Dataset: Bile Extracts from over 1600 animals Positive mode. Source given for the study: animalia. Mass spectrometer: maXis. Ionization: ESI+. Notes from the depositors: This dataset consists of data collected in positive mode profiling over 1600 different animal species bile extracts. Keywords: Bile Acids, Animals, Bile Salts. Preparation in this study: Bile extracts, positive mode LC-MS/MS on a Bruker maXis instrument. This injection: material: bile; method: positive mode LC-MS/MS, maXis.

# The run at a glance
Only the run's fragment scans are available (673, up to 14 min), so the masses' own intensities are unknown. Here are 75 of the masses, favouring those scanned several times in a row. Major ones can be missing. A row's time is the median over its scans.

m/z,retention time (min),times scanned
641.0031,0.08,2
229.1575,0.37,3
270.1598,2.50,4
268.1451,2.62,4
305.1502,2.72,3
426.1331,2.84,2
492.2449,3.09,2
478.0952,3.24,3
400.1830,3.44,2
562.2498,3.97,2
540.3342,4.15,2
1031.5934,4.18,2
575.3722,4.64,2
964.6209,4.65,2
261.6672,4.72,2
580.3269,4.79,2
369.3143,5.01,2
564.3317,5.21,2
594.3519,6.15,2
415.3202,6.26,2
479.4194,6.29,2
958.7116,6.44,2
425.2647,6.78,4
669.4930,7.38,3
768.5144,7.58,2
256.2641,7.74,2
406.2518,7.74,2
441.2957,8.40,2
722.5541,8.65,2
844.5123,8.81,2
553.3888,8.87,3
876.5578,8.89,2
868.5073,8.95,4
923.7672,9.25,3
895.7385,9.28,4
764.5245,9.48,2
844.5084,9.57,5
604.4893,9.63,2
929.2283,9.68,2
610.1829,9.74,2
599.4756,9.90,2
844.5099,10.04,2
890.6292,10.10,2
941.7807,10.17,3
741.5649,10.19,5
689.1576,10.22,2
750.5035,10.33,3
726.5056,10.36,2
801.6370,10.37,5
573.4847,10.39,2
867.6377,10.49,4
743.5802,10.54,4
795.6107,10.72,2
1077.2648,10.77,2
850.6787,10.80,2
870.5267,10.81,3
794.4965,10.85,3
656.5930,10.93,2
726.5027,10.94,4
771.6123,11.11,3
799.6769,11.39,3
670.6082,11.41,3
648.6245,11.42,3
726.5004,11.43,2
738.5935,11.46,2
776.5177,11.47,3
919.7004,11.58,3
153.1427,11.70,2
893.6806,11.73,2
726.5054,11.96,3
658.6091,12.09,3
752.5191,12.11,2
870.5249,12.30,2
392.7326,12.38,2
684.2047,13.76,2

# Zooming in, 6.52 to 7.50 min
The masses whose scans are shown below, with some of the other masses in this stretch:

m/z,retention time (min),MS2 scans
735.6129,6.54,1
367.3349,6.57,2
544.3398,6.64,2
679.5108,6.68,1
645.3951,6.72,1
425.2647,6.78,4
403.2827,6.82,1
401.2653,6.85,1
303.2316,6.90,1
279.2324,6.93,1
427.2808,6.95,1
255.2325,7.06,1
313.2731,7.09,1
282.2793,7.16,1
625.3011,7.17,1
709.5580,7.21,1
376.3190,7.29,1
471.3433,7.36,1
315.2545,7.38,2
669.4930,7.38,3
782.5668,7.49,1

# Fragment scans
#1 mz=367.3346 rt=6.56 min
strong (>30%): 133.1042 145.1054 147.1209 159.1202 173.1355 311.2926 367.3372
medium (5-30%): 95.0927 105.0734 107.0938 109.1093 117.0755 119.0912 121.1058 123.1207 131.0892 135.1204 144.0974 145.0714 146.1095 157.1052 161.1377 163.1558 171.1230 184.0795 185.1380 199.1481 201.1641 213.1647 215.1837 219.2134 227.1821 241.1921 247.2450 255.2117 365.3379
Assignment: Ion formula C27H43+; adduct and structure open. Much of the strong signal is not assigned to this ion.

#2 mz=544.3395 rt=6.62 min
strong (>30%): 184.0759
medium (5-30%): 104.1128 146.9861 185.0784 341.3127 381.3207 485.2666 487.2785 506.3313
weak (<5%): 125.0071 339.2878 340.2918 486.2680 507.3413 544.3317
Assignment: Probably LPC 20:4, C28H50NO7P, as [M+H]+. Estimated probability 0.78.
Peak formulas, by exact mass: m/z 339.2878 C21H39O3+ | m/z 485.2666 C25H42O7P+ | m/z 487.2785 C25H44O7P+

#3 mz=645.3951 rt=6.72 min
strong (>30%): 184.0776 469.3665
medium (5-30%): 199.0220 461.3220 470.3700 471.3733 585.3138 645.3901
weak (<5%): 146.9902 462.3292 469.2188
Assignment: Likely formula C35H58O9 ([M+Na]+, ion C35H58NaO9+). Estimated probability 0.90.

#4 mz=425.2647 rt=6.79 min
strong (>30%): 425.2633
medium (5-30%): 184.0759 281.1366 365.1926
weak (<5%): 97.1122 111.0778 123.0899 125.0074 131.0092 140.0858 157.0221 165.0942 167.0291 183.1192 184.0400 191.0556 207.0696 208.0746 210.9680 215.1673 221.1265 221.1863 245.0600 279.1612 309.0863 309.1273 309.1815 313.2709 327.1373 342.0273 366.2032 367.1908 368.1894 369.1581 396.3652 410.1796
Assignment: Formula candidates: C22H37N2O6+, score 0.12.

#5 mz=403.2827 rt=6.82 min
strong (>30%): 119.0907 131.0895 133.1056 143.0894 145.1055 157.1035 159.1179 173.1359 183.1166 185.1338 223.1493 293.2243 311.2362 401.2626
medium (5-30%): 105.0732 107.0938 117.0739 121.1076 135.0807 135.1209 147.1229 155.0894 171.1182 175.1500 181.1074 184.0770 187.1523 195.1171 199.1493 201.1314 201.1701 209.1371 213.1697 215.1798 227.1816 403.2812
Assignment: Best ion formula, uncertain: C25H39O4+. Much of the strong signal is not assigned to this ion.

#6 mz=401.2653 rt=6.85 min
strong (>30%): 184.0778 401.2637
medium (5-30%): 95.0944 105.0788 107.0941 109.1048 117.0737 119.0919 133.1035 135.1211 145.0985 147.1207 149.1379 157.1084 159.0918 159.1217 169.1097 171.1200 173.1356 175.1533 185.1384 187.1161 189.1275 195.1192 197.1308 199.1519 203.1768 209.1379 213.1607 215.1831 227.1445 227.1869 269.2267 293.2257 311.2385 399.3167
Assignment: Best ion formula, uncertain: C23H38NaO4+. A better scan would help confirm this. Much of the strong signal is not assigned to this ion.

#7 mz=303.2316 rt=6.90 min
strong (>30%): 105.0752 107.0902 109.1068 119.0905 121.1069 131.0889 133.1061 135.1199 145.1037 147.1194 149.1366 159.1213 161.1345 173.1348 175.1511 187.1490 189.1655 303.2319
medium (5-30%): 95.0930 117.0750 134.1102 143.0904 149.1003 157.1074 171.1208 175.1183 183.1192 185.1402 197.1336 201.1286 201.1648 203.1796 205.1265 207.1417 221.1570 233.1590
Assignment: Ion formula C20H31O2+; adduct and structure open. Much of the strong signal is not assigned to this ion.

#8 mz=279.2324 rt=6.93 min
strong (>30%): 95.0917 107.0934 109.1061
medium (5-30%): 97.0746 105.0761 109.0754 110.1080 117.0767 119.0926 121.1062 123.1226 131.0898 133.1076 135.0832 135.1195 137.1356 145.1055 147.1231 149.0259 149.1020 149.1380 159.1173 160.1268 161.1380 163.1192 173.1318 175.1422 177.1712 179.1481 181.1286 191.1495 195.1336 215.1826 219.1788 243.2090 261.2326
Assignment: Ion formula C18H31O2+; adduct and structure open. A better scan would help confirm this. Much of the strong signal is not assigned to this ion.

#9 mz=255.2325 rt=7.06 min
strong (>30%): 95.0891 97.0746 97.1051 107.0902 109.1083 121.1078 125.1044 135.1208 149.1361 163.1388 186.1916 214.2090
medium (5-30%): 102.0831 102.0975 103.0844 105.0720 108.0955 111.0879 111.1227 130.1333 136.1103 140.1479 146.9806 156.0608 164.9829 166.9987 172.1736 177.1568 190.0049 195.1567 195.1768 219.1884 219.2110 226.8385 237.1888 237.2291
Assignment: Best ion formula, uncertain: C16H31O2+. A better scan would help confirm this. Much of the strong signal is not assigned to this ion.

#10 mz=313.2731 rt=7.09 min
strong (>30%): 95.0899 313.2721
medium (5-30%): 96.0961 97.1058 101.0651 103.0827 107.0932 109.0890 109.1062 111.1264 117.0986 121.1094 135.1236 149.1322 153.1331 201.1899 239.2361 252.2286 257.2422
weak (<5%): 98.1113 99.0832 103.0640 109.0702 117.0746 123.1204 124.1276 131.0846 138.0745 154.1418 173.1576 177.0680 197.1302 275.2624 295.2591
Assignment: Ion formula C19H37O3+; adduct and structure open. A better scan would help confirm this.

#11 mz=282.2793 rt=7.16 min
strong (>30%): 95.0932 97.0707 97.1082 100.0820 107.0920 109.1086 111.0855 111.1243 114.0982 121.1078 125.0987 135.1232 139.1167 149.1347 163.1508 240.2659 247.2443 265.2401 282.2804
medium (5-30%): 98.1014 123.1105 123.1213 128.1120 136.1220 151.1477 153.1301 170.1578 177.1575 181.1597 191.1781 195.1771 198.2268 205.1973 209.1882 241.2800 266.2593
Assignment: Ion formula C18H36NO+; adduct and structure open. A better scan would help confirm this. Much of the strong signal is not assigned to this ion.

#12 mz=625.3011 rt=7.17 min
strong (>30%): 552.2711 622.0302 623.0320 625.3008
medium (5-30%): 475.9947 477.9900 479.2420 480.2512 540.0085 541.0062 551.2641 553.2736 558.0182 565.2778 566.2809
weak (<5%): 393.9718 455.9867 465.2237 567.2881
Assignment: Neutral losses: C2H4O2 to 565.2778, C6H10O4 to 479.2420.

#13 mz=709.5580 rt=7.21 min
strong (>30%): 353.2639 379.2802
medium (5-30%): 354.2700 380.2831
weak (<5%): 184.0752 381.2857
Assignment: Best ion formula, uncertain: C39H79N2NaO5P+. Another ion of the same compound would help confirm this.

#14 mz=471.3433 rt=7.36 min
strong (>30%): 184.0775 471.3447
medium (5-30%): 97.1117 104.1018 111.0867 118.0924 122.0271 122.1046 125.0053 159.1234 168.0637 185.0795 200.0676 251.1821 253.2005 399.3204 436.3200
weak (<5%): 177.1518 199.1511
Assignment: Ion formula C30H47O4+; adduct and structure open. A better scan would help confirm this.

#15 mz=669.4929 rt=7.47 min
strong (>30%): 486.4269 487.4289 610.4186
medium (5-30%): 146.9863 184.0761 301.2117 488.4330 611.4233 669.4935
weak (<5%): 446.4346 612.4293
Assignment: Likely formula C35H71N2O6P ([M+Na]+, ion C35H71N2NaO6P+). Estimated probability 0.97.
Peak formulas, by exact mass: m/z 610.4186 C32H62NNaO6P+ | m/z 669.4935 precursor

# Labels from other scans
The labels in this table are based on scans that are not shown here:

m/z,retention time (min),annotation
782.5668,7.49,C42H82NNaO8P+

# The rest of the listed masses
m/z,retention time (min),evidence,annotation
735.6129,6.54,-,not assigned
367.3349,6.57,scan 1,probably C27H43+ (the spectrum may be mixed)
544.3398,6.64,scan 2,"likely LPC 20:4, C28H50NO7P [M+H]+"
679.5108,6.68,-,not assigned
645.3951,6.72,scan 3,probably C35H58O9 [M+Na]+
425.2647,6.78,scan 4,not assigned
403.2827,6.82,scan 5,tentatively C25H39O4+ (the spectrum may be mixed)
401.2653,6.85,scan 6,tentatively C23H38NaO4+ (the spectrum may be mixed)
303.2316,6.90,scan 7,probably C20H31O2+ (the spectrum may be mixed)
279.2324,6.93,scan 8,probably C18H31O2+ (the spectrum may be mixed)
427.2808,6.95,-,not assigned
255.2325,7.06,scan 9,tentatively C16H31O2+ (the spectrum may be mixed)
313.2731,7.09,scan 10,probably C19H37O3+
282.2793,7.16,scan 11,probably C18H36NO+ (the spectrum may be mixed)
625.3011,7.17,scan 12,not assigned
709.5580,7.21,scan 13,tentatively C39H79N2NaO5P+
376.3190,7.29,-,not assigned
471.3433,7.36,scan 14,probably C30H47O4+
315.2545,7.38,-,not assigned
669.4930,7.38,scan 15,probably C35H71N2O6P [M+Na]+